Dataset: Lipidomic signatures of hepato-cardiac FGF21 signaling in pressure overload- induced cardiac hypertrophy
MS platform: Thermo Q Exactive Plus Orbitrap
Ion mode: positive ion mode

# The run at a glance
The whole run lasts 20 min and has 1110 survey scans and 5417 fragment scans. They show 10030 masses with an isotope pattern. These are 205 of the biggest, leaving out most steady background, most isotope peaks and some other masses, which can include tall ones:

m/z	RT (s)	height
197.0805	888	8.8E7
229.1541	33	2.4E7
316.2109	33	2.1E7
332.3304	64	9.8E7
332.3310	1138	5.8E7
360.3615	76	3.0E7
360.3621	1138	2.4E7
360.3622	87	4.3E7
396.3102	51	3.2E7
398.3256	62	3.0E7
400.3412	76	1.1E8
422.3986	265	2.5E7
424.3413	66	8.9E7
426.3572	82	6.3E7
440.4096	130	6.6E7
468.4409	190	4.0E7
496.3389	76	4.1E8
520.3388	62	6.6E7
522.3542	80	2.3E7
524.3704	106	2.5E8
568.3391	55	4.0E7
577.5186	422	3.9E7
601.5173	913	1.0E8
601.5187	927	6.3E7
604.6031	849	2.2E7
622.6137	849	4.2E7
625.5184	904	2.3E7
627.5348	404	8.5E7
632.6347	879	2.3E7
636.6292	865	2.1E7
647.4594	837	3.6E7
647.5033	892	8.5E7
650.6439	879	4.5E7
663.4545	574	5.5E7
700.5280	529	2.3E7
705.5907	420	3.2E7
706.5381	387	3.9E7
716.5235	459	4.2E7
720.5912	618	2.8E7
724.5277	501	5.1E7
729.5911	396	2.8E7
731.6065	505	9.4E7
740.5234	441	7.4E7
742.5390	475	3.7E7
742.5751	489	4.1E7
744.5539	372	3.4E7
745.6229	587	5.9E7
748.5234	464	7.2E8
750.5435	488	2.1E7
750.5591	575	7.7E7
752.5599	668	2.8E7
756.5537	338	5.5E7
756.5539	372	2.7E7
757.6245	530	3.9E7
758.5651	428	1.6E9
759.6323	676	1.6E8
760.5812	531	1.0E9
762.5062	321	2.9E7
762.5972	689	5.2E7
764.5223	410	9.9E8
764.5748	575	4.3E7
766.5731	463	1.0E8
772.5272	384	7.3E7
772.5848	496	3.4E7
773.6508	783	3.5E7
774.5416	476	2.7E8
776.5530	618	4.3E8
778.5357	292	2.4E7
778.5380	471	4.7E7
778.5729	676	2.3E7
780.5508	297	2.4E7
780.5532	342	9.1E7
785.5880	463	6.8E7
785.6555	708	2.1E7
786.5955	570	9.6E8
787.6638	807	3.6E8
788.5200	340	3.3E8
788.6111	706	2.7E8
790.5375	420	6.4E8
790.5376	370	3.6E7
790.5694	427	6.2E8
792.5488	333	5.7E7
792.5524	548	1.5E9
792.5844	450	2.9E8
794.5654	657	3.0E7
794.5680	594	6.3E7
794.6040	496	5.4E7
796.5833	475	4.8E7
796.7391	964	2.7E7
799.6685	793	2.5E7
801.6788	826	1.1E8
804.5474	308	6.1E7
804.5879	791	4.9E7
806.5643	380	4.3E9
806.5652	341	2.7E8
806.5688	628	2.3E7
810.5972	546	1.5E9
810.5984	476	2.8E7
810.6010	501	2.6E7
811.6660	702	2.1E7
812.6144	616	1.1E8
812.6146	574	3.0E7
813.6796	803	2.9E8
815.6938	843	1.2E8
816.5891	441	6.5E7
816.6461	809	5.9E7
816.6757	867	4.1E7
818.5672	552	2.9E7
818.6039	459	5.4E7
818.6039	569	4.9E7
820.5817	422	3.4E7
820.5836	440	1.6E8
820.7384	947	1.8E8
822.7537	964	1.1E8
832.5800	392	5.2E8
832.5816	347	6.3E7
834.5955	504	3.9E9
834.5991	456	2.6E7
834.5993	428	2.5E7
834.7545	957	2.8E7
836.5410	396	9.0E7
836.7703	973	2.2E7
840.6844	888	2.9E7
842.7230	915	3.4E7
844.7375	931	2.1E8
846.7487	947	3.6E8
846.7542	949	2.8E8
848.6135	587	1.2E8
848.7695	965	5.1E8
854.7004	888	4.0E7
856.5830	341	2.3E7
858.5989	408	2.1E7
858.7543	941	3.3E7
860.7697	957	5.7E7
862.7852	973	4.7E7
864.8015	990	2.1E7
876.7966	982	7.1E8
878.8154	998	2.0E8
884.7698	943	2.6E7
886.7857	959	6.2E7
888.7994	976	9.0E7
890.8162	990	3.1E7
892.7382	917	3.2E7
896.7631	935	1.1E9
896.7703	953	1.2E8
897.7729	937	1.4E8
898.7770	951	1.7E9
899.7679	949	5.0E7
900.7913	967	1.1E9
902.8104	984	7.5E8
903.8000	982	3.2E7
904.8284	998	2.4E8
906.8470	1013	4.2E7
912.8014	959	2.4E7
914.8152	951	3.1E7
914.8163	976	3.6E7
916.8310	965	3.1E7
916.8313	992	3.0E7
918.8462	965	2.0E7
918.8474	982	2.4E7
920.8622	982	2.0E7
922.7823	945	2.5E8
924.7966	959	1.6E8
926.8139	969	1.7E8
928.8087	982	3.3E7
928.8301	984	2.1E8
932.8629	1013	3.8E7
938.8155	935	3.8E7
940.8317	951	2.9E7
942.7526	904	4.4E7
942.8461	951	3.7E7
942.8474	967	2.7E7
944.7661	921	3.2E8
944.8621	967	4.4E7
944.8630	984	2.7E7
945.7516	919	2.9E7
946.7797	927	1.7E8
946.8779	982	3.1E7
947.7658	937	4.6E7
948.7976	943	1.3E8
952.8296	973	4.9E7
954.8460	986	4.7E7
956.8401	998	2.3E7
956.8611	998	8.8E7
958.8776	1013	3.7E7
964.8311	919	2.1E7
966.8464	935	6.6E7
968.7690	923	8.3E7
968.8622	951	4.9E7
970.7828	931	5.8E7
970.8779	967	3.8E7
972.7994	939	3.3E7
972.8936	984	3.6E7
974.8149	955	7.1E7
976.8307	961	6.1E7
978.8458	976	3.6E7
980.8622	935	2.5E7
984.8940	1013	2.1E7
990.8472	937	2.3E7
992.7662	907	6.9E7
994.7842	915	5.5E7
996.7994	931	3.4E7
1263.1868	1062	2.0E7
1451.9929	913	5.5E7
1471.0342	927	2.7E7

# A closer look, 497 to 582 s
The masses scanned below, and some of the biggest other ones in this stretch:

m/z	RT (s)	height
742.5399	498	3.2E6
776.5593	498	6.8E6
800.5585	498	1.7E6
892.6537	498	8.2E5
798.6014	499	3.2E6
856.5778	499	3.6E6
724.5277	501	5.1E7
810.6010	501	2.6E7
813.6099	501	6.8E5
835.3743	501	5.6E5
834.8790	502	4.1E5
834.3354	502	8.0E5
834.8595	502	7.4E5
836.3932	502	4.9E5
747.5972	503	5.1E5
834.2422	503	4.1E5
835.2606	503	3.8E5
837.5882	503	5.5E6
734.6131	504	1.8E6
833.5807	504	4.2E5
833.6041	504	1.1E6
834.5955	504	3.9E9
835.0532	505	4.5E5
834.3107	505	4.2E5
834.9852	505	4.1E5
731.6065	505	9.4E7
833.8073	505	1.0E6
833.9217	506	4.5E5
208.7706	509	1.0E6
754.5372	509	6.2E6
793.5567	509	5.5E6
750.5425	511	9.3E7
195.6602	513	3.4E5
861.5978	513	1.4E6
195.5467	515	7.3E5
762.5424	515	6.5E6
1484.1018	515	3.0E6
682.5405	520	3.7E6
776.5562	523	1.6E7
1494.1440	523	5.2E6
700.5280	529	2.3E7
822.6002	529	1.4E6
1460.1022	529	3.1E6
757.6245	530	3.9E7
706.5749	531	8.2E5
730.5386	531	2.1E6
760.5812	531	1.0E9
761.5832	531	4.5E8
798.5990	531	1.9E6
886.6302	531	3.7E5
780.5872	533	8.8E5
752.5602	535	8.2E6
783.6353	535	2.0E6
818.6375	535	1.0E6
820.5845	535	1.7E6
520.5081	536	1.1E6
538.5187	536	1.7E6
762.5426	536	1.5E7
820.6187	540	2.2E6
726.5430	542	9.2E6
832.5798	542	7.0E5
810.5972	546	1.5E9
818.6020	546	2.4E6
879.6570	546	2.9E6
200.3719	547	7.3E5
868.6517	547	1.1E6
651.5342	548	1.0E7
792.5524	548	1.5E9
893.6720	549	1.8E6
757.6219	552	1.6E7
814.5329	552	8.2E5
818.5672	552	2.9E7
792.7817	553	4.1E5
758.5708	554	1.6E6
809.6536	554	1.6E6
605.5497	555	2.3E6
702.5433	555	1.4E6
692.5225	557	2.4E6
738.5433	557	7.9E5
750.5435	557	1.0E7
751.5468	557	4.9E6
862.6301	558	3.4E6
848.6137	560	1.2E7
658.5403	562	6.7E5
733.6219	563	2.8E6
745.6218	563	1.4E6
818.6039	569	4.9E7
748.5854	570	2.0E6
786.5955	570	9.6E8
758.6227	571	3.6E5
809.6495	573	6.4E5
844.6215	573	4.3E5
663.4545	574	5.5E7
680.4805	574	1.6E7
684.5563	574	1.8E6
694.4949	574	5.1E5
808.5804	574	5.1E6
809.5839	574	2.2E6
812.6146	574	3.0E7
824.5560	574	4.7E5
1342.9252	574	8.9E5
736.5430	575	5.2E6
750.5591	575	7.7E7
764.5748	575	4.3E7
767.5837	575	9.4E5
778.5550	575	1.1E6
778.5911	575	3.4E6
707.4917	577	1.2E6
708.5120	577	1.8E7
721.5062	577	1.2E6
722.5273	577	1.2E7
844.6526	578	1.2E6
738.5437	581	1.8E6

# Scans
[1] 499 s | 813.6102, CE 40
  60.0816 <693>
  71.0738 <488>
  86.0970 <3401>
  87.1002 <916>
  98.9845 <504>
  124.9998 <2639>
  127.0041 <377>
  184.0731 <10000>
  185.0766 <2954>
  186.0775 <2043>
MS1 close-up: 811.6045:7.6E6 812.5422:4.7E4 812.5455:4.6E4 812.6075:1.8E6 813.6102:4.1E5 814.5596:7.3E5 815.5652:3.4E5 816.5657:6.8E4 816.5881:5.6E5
Tentative composition C45H86N2O8P+.
Peak assignments:
  60.0816: C3H10N+
  86.0970: C5H12N+
  98.9845: H4O4P+
  124.9998: C2H6O4P+
  184.0731: C5H15NO4P+

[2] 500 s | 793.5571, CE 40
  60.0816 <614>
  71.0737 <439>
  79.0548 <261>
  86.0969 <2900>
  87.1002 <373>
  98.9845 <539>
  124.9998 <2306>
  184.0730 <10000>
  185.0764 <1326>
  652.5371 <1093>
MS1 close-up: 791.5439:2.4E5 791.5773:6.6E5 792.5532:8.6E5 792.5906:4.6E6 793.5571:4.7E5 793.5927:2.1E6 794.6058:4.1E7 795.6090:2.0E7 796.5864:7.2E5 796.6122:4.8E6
Composition C45H79NO8P+; not identified further. Estimated probability 0.97. Likely class: Glycerophospholipids. The selected precursor is its M+1 isotope peak. The spectrum may be mixed.

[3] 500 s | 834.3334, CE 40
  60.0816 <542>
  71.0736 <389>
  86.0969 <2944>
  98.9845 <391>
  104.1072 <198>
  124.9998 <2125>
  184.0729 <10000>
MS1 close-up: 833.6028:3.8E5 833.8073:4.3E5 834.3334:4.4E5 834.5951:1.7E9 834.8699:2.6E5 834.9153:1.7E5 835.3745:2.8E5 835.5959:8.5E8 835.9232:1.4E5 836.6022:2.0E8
Low-mass fragments fit 86.0969 C5H12N+, 60.0816 C3H10N+. The spectrum may be mixed.

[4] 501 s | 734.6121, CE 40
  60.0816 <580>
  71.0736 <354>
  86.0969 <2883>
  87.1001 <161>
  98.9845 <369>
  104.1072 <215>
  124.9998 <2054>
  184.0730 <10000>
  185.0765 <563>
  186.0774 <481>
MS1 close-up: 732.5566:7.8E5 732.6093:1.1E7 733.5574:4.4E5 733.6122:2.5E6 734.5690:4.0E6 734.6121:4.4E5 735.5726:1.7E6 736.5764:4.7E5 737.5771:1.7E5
Low-mass fragments fit 86.0969 C5H12N+, 60.0816 C3H10N+. The spectrum may be mixed.

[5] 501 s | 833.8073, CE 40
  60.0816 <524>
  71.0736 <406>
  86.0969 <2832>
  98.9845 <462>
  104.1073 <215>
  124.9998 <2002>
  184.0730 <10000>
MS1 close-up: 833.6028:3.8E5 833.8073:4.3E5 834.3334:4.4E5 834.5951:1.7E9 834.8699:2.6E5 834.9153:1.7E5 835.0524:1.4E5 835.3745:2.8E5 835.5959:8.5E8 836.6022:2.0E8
Low-mass fragments fit 86.0969 C5H12N+, 60.0816 C3H10N+. The spectrum may be mixed.

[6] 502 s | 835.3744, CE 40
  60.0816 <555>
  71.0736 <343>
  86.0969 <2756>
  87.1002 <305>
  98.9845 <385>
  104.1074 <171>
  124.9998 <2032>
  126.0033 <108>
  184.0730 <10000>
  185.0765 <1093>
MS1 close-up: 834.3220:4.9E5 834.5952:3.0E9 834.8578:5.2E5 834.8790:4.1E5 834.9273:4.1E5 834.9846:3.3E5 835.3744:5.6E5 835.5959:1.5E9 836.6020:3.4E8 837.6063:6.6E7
Low-mass fragments fit 86.0969 C5H12N+, 60.0816 C3H10N+. The spectrum may be mixed.

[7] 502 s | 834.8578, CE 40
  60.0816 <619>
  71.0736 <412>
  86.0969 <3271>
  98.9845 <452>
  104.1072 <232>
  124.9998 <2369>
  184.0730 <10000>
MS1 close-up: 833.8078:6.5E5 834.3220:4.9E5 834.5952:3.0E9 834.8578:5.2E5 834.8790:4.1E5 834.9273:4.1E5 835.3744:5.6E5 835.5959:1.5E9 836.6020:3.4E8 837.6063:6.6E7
Low-mass fragments fit 86.0969 C5H12N+, 60.0816 C3H10N+. The spectrum may be mixed.

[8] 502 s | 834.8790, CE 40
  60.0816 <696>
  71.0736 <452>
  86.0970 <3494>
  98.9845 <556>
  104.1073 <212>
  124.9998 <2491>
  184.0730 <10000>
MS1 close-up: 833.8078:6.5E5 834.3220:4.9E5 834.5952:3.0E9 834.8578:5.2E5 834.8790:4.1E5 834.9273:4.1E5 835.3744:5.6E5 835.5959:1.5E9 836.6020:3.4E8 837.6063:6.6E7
Low-mass fragments fit 86.0970 C5H12N+, 60.0816 C3H10N+. The spectrum may be mixed.

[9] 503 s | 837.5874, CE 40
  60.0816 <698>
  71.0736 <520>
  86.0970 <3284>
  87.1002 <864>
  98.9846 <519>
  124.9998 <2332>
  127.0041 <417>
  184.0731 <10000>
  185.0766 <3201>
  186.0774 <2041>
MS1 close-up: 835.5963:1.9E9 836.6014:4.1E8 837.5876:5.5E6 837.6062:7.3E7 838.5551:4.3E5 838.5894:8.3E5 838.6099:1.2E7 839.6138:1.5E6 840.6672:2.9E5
Low-mass fragments fit 86.0970 C5H12N+, 60.0816 C3H10N+. The spectrum may be mixed.

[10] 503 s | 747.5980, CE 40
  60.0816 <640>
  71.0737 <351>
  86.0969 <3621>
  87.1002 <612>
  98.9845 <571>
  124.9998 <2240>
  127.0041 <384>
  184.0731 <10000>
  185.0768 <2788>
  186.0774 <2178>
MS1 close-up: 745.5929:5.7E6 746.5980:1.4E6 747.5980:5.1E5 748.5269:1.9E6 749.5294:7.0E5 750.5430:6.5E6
Low-mass fragments fit 86.0969 C5H12N+, 60.0816 C3H10N+. Tentative formulas, best first: C41H84N2O7P+ 0.17.

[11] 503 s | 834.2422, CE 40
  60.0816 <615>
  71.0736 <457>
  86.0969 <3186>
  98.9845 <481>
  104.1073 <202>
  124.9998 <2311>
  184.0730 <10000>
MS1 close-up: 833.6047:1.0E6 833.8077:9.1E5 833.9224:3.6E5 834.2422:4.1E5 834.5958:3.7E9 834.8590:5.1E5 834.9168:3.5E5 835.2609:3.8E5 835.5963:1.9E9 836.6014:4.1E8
Low-mass fragments fit 86.0969 C5H12N+, 60.0816 C3H10N+. The spectrum may be mixed.

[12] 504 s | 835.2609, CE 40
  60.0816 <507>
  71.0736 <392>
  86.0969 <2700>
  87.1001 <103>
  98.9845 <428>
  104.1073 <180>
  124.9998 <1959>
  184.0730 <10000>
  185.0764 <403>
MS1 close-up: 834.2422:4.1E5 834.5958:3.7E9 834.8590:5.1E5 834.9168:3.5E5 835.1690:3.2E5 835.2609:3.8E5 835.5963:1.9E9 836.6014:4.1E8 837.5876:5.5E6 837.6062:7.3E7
Low-mass fragments fit 86.0969 C5H12N+, 60.0816 C3H10N+. The spectrum may be mixed.

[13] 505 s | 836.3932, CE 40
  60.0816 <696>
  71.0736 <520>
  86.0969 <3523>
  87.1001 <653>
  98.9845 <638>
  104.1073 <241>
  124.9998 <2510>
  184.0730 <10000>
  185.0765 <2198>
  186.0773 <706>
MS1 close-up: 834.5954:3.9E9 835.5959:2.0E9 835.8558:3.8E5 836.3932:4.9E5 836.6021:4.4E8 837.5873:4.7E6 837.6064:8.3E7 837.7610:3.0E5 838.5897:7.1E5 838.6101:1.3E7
Low-mass fragments fit 86.0969 C5H12N+, 60.0816 C3H10N+. The spectrum may be mixed.

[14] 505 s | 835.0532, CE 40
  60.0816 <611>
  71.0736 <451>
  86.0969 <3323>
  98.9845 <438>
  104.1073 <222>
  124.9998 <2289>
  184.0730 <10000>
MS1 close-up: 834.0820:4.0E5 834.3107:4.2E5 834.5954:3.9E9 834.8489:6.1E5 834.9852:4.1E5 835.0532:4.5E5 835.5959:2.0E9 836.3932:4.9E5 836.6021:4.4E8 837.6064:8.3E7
Low-mass fragments fit 86.0969 C5H12N+, 60.0816 C3H10N+. The spectrum may be mixed.

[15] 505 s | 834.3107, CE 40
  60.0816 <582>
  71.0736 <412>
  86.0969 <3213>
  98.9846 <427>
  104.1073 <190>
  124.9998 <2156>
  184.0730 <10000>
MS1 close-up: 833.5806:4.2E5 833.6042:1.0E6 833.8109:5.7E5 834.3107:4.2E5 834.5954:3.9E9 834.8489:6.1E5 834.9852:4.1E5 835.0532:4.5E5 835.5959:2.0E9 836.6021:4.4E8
Low-mass fragments fit 86.0969 C5H12N+, 60.0816 C3H10N+. The spectrum may be mixed.

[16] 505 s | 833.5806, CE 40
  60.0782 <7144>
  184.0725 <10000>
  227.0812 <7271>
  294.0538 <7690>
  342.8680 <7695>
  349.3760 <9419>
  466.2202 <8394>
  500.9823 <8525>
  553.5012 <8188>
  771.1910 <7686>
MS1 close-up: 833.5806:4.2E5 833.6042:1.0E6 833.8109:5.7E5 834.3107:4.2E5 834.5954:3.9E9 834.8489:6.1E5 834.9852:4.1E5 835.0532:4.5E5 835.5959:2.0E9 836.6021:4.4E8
Tentative composition C47H82N2O8P+. The spectrum may be mixed.

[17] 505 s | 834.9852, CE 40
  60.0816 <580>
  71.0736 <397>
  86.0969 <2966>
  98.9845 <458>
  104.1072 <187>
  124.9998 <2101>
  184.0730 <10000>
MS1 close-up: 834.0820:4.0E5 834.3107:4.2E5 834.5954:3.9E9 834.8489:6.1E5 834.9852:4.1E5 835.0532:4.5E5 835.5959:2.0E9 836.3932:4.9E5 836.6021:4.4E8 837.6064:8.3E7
Low-mass fragments fit 86.0969 C5H12N+, 60.0816 C3H10N+. The spectrum may be mixed.

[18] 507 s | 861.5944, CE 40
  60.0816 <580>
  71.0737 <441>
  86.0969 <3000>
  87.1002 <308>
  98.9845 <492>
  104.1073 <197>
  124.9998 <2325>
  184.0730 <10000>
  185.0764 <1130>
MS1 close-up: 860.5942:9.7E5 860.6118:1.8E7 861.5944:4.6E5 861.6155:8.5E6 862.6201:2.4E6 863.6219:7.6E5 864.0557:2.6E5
Low-mass fragments fit 86.0969 C5H12N+, 60.0816 C3H10N+. The spectrum may be mixed.

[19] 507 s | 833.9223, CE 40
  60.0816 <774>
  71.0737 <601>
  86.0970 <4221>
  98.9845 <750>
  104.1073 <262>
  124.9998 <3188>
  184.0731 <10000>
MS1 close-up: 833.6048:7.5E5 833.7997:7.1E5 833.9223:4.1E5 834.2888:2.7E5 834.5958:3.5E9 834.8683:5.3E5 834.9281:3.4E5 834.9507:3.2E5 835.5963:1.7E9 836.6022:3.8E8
Low-mass fragments fit 86.0970 C5H12N+, 60.0816 C3H10N+. The spectrum may be mixed.

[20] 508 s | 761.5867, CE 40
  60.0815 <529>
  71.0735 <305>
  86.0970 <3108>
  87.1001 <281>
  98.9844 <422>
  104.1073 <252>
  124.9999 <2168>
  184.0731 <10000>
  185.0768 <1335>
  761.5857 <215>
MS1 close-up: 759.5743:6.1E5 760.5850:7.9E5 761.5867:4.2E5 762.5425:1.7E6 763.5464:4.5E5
Low-mass fragments fit 86.0970 C5H12N+, 60.0815 C3H10N+.

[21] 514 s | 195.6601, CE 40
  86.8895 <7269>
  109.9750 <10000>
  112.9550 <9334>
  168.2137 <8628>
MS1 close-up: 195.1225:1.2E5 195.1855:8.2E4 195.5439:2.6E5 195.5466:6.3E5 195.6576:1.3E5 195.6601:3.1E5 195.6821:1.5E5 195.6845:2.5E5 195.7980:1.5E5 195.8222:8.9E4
Likely inorganic or metal-containing ion. Estimated probability 0.65. The spectrum may be mixed.

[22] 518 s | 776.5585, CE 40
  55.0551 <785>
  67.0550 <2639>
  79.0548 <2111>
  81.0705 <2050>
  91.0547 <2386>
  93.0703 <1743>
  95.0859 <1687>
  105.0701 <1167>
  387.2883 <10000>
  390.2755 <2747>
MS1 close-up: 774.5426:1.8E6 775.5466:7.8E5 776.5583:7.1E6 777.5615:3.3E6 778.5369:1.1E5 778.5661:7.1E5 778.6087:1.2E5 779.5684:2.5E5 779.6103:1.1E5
Lipid PE O-40:7 (C45H78NO7P, [M+H]+); chains and positions are not fixed. Estimated probability 0.93.
Peak assignments:
  55.0551: C4H7+
  67.0550: C5H7+
  79.0548: C6H7+
  81.0705: C6H9+
  91.0547: C7H7+
  93.0703: C7H9+
  95.0859: C7H11+
  105.0701: C8H9+
  387.2883: C25H39O3+
  390.2755: C20H41NO4P+

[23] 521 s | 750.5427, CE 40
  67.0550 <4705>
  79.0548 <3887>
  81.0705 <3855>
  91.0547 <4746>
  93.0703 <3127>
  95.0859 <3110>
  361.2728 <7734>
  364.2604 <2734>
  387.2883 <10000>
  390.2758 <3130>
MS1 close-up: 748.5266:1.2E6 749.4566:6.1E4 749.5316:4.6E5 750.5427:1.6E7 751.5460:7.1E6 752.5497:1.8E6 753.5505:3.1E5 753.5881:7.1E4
Level 3: C43H76NO7P | [M+H]+ | PE O-38:6 or isomer. Sum composition; the individual chains are not resolved. Class: ether phosphatidylethanolamine.
Peak assignments:
  67.0550: C5H7+
  79.0548: C6H7+
  81.0705: C6H9+
  91.0547: C7H7+
  93.0703: C7H9+
  95.0859: C7H11+
  361.2728: C23H37O3+
  364.2604: C18H39NO4P+
  387.2883: C25H39O3+
  390.2758: C20H41NO4P+

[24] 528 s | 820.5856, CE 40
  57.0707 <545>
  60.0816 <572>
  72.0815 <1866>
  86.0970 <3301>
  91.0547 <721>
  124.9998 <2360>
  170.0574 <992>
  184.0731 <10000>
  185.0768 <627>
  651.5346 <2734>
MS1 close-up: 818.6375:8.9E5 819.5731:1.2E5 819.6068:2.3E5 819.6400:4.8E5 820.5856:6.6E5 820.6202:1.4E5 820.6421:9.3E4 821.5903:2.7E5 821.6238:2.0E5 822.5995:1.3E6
C47H83NO8P+; most likely C47H82NO8P as [M+H]+. No structure assigned. Estimated probability 0.93. Likely class: Glycerophospholipids.
Peak assignments:
  57.0707: C4H9+
  60.0816: C3H10N+
  72.0815: C4H10N+
  86.0970: C5H12N+
  91.0547: C7H7+
  124.9998: C2H6O4P+
  170.0574: C4H13NO4P+
  184.0731: C5H15NO4P+

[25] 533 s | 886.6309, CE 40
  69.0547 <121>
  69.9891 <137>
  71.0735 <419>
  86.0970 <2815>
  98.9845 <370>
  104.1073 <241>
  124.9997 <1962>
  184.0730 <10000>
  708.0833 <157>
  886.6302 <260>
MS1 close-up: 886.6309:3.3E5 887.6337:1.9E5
Fragments are those of a phosphatidylcholine. Mass fits PC 44:8, C52H88NO8P, as [M+H]+. Sum composition; the individual chains are not resolved.
Peak assignments:
  86.0970: C5H12N+
  124.9997: C2H6O4P+
  184.0730: C5H15NO4P+
  886.6302: C52H89NO8P+ precursor

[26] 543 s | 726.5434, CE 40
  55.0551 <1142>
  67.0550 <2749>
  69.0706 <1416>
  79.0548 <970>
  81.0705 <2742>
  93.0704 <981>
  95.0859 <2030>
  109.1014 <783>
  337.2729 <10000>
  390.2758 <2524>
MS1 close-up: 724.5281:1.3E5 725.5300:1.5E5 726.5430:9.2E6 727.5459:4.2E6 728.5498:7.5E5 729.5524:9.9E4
Composition C41H77NO7P+; not identified further. Estimated probability 1.00. Likely class: Glycerophospholipids.
Peak assignments:
  55.0551: C4H7+
  67.0550: C5H7+
  69.0706: C5H9+
  79.0548: C6H7+
  81.0705: C6H9+
  93.0704: C7H9+
  95.0859: C7H11+
  109.1014: C8H13+
  337.2729: C21H37O3+
  390.2758: C20H41NO4P+

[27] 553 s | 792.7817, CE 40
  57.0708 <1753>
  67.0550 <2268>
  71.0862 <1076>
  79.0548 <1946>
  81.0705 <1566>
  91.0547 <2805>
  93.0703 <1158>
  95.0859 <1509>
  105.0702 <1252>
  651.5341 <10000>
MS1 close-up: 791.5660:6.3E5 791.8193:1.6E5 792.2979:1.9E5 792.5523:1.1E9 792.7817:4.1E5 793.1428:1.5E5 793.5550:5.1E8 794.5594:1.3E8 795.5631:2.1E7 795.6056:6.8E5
Low-mass fragments fit 105.0702 C8H9+, 95.0859 C7H11+, 93.0703 C7H9+, 91.0547 C7H7+, 81.0705 C6H9+, 79.0548 C6H7+, 71.0862 C5H11+, 67.0550 C5H7+, 57.0708 C4H9+. Possible markers: 91.0547 (benzyl or tropylium). The spectrum may be mixed.

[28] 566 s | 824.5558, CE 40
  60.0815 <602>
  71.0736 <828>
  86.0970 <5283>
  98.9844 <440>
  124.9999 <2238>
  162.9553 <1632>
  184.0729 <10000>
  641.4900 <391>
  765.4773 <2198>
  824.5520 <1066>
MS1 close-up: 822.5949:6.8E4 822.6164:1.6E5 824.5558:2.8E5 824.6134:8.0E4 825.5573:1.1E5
Composition C47H80NNaO7P+; not identified further. Estimated probability 0.91. Likely class: Glycerophospholipids. This ion alone may not settle the call.
Peak assignments:
  60.0815: C3H10N+
  86.0970: C5H12N+
  824.5520: C47H80NNaO7P+ precursor

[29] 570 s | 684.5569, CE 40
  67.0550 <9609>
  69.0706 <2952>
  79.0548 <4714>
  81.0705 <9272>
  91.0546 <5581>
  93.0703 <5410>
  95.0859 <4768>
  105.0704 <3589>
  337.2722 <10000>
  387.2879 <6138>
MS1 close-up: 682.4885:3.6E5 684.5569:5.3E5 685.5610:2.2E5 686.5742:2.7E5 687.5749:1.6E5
Composition C43H74NO5+; not identified further. Estimated probability 0.99. Likely class: Glycerolipids.
Peak assignments:
  67.0550: C5H7+
  69.0706: C5H9+
  79.0548: C6H7+
  81.0705: C6H9+
  91.0546: C7H7+
  93.0703: C7H9+
  95.0859: C7H11+
  105.0704: C8H9+

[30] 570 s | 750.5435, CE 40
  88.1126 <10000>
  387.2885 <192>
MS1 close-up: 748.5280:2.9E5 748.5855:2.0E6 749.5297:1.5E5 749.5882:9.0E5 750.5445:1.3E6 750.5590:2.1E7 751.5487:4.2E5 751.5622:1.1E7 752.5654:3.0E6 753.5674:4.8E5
Tentative composition C43H77NO7P+. Estimated probability 0.89. Likely class: Glycerophospholipids. This scan alone may not settle the call. The spectrum may be mixed.
Peak assignments:
  88.1126: C5H14N+

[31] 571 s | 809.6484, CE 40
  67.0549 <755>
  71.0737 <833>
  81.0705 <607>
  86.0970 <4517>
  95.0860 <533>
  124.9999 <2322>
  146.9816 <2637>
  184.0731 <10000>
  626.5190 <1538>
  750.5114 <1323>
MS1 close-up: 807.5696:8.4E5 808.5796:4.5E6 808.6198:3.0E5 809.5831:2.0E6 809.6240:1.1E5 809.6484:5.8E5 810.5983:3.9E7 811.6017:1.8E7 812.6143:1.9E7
Low-mass fragments fit 95.0860 C7H11+, 86.0970 C5H12N+, 81.0705 C6H9+, 67.0549 C5H7+. The spectrum may be mixed.

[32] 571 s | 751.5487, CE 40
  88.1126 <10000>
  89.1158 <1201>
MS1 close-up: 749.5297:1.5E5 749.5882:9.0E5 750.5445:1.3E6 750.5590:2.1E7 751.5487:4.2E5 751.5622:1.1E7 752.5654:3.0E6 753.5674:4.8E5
Tentative composition C43H77NO7P+. The selected precursor is its M+1 isotope peak. Estimated probability 0.74. The spectrum may be mixed.

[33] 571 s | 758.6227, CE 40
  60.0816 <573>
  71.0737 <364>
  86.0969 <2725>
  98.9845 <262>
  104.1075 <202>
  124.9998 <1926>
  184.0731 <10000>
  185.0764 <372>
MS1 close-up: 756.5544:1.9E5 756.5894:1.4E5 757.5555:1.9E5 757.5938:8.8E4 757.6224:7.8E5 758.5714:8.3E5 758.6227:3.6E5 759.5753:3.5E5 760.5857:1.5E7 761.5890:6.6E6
Likely the lipid SM 38:2;O2 (C43H85N2O6P, [M+H]+). The selected precursor is its M+1 isotope peak. Estimated probability 0.87. The spectrum may be mixed.

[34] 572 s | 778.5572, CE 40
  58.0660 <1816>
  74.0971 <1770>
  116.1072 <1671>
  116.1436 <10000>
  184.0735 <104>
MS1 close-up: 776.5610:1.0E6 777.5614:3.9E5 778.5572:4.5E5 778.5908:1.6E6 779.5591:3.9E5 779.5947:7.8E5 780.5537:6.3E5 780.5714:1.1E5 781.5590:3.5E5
Low-mass fragments fit 116.1436 C7H18N+, 74.0971 C4H12N+, 58.0660 C3H8N+. The spectrum may be mixed.

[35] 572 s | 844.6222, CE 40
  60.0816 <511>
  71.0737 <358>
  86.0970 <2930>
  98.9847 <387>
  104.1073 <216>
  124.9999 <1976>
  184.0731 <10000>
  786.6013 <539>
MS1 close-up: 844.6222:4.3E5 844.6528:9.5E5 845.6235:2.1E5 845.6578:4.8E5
Tentative composition C50H87NO7P+. This ion alone may not settle the call. Estimated probability 0.79. The spectrum may be mixed.
Peak assignments:
  60.0816: C3H10N+
  86.0970: C5H12N+
  124.9999: C2H6O4P+
  184.0731: C5H15NO4P+

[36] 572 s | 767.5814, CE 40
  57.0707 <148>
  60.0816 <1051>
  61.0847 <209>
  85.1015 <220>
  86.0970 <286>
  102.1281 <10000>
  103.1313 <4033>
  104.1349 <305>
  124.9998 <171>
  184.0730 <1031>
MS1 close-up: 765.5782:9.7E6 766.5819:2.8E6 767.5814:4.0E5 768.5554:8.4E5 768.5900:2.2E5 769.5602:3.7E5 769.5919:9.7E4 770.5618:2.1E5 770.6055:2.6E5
Low-mass fragments fit 102.1281 C6H16N+, 60.0816 C3H10N+.

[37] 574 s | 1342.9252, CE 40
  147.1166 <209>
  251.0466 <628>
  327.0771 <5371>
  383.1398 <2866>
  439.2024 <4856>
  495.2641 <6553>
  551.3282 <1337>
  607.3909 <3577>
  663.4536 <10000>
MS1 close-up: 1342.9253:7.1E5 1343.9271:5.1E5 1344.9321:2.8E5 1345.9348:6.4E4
C84H130NO8P2+; most likely C42H63O4P as [2M+NH4]+. No structure assigned. This ion alone may not settle the call. Estimated probability 0.76.
Peak assignments:
  495.2641: C23H45O7P2+

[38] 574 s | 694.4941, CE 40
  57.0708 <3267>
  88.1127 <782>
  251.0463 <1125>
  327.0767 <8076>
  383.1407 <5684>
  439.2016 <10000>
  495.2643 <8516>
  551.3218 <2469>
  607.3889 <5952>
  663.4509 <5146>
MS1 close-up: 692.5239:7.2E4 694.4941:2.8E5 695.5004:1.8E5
Low-mass fragments fit 88.1127 C5H14N+, 57.0708 C4H9+.

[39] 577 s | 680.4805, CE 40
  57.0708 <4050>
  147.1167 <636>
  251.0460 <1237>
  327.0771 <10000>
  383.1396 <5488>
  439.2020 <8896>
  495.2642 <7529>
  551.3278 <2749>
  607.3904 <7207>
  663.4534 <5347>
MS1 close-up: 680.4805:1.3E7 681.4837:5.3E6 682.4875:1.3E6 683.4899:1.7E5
Appears at about the same time as scan 37, and together they fit one molecule, C42H63O4P, as [2M+NH4]+ there and [M+NH4]+ here. Likely Tris(2,4-di-tert-butylphenyl)phosphate, CC(C)(C)c1ccc(OP(=O)(Oc2ccc(C(C)(C)C)cc2C(C)(C)C)Oc2ccc(C(C)(C)C)cc2C(C)(C)C)c(C(C)(C)C)c1 (C42H63O4P, [M+NH4]+). Estimated probability 0.71. Likely class: Organic phosphoric acids and derivatives.
Structure candidates for C42H63O4P [M+NH4]+, most likely first:
  Tris(2,4-di-tert-butylphenyl)phosphate, CC(C)(C)c1ccc(OP(=O)(Oc2ccc(C(C)(C)C)cc2C(C)(C)C)Oc2ccc(C(C)(C)C)cc2C(C)(C)C)c(C(C)(C)C)c1: 0.71
  not listed: 0.29
Peak assignments:
  57.0708: C4H9+ (*C(C)(C)C)
  147.1167: C11H15+
  251.0460: C12H12O4P+
  327.0771: C18H16O4P+
  383.1396: C22H24O4P+
  439.2020: C26H32O4P+
  551.3278: C34H48O4P+
  607.3904: C38H56O4P+
  663.4534: C42H64O4P+

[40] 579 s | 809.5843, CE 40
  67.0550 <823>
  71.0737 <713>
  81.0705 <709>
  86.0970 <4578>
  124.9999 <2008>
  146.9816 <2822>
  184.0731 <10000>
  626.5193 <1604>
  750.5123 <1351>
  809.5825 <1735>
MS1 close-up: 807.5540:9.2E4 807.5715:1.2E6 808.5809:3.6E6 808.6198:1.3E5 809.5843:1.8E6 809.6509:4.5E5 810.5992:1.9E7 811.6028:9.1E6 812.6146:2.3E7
Tentative composition C44H84NNaO8P+. Estimated probability 0.75. Likely class: Glycerophospholipids. The selected precursor is its M+1 isotope peak.

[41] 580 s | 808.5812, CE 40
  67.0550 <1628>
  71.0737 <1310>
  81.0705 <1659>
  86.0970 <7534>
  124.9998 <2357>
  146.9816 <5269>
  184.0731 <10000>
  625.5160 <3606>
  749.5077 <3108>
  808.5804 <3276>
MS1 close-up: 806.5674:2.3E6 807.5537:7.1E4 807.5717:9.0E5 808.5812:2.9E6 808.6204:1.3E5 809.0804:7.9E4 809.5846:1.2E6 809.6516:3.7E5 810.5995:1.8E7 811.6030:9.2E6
Tentative composition C44H84NNaO8P+. Estimated probability 0.81. Likely class: Glycerophospholipids.
Peak assignments:
  67.0550: C5H7+
  81.0705: C6H9+
  86.0970: C5H12N+
  146.9816: C2H5NaO4P+
  749.5077: C41H75NaO8P+
  808.5804: C44H84NNaO8P+ precursor

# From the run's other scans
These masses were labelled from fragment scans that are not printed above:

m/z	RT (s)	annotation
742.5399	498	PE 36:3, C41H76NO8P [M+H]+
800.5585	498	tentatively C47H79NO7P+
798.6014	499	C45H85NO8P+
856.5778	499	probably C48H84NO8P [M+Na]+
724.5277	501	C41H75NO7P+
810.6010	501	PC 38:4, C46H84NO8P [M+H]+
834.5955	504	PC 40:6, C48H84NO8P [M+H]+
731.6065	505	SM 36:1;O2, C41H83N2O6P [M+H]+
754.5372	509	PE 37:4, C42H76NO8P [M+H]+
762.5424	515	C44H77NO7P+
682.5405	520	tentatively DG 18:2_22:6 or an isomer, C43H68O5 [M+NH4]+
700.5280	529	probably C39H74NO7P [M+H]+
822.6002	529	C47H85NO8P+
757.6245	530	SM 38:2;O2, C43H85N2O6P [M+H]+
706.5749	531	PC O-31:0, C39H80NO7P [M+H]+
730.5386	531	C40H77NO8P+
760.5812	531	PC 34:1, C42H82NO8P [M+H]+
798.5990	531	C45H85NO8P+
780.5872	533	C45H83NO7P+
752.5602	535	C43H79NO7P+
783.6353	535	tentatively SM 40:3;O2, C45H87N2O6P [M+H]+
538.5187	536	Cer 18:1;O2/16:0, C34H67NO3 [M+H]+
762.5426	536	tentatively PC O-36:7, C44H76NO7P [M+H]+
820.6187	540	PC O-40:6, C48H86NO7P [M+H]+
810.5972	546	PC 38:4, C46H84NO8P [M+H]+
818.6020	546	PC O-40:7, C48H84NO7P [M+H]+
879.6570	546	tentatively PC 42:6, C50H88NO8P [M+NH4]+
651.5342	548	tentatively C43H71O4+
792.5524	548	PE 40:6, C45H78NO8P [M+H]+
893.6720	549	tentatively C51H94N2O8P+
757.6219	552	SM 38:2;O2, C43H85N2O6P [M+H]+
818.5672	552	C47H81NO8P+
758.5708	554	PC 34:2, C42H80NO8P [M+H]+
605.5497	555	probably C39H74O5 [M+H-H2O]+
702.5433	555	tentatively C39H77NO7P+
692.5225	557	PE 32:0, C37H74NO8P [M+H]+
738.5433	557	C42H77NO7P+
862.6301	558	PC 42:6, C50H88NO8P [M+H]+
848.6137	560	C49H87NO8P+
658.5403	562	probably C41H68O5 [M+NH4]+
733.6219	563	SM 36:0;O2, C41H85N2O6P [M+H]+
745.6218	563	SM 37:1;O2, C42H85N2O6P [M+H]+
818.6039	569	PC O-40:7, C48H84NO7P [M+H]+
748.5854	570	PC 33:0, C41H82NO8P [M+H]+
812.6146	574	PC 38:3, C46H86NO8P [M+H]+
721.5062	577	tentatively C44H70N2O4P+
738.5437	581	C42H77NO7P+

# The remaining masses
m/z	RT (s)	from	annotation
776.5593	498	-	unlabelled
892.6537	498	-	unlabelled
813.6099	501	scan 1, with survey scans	probably an isotope peak of 810.6010, and not the ion that its scan alone suggests
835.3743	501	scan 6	unlabelled
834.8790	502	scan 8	unlabelled
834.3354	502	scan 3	unlabelled
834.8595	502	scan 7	unlabelled
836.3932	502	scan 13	unlabelled
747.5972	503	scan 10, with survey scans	probably an isotope peak of 744.5895
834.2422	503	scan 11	unlabelled
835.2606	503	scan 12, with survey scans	probably an isotope peak of 834.9269
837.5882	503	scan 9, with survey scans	probably an isotope peak of 834.5955
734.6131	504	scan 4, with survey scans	probably an isotope peak of 731.6065
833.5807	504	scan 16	tentatively C47H82N2O8P+ (the spectrum may be mixed)
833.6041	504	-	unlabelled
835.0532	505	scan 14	unlabelled
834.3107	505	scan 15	unlabelled
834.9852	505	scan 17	unlabelled
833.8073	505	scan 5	unlabelled
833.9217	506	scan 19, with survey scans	probably an isotope peak of 833.5807
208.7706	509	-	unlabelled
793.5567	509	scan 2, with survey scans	probably an isotope peak of 792.5537
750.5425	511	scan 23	tentatively PE O-38:6 or an isomer, C43H76NO7P [M+H]+
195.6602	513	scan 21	probably an inorganic or metal-containing ion
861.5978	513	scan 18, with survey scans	probably an isotope peak of 860.5947
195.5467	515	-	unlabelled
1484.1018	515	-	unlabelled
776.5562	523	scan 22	PE O-40:7, C45H78NO7P [M+H]+
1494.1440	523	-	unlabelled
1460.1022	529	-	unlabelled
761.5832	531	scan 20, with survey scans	probably an isotope peak of 760.5812
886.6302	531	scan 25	PC 44:8, C52H88NO8P [M+H]+
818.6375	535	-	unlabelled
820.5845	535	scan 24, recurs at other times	probably C47H82NO8P [M+H]+ (perhaps background, or a peak's tail)
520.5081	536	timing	probably [M+H-H2O]+ of the molecule that gives 538.5187 (Cer 18:1;O2/16:0)
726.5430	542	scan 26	C41H77NO7P+
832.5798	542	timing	probably [M+Na]+ of the molecule that gives 810.5972 (PC 38:4)
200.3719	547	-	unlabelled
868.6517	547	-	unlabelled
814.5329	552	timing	probably [M+Na]+ of the molecule that gives 792.5524 (PE 40:6)
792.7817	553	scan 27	unlabelled
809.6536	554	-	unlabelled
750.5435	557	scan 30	tentatively C43H77NO7P+ (the spectrum may be mixed)
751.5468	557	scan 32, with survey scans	probably an isotope peak of 750.5435
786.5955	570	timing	probably [M+H]+ of the molecule that gives 808.5804 (tentatively C44H84NO8P)
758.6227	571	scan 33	perhaps an isotope peak of C43H86N2O6P+
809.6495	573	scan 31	unlabelled
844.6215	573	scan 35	tentatively C50H87NO7P+ (the spectrum may be mixed)
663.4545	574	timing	probably [M+H]+ of the molecule that gives 680.4805 (likely Tris(2,4-di-tert-butylphenyl)phosphate), usually a lab contaminant
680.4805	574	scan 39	likely Tris(2,4-di-tert-butylphenyl)phosphate, C42H63O4P [M+NH4]+, usually a lab contaminant
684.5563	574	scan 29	C43H74NO5+
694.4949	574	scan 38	unlabelled
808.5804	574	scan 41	tentatively C44H84NNaO8P+, which with 786.5955 fits [M+Na]+ of C44H84NO8P
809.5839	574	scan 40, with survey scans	probably an isotope peak of 808.5804
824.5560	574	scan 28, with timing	probably C47H80NNaO7P+, though it may just be [M+K]+ of the molecule that gives 808.5804 (tentatively C44H84NO8P)
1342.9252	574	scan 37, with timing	probably [2M+NH4]+ of the molecule that gives 680.4805 (likely Tris(2,4-di-tert-butylphenyl)phosphate), usually a lab contaminant
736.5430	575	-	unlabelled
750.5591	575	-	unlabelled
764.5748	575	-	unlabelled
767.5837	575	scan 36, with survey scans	probably an isotope peak of 764.5748
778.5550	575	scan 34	unlabelled
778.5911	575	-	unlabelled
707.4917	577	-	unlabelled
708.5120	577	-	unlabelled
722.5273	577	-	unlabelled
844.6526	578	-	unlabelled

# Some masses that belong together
- At 536 s, 2 masses probably come from one molecule, Cer 18:1;O2/16:0 (C34H67NO3): 538.5187 [M+H]+ and 520.5081 [M+H-H2O]+.
- At 546 s, 2 masses probably come from one molecule, PC 38:4 (C46H84NO8P): 810.5972 [M+H]+ and 832.5798 [M+Na]+.
- At 548 s, 2 masses probably come from one molecule, PE 40:6 (C45H78NO8P): 792.5524 [M+H]+ and 814.5329 [M+Na]+.
- At 574 s, 3 masses probably come from one molecule, likely Tris(2,4-di-tert-butylphenyl)phosphate (C42H63O4P), usually a lab contaminant: 680.4805 [M+NH4]+, 663.4545 [M+H]+ and 1342.9252 [2M+NH4]+.
- At 574 s, 2 masses probably come from one molecule, C44H84NO8P: 808.5804 [M+Na]+ and 786.5955 [M+H]+.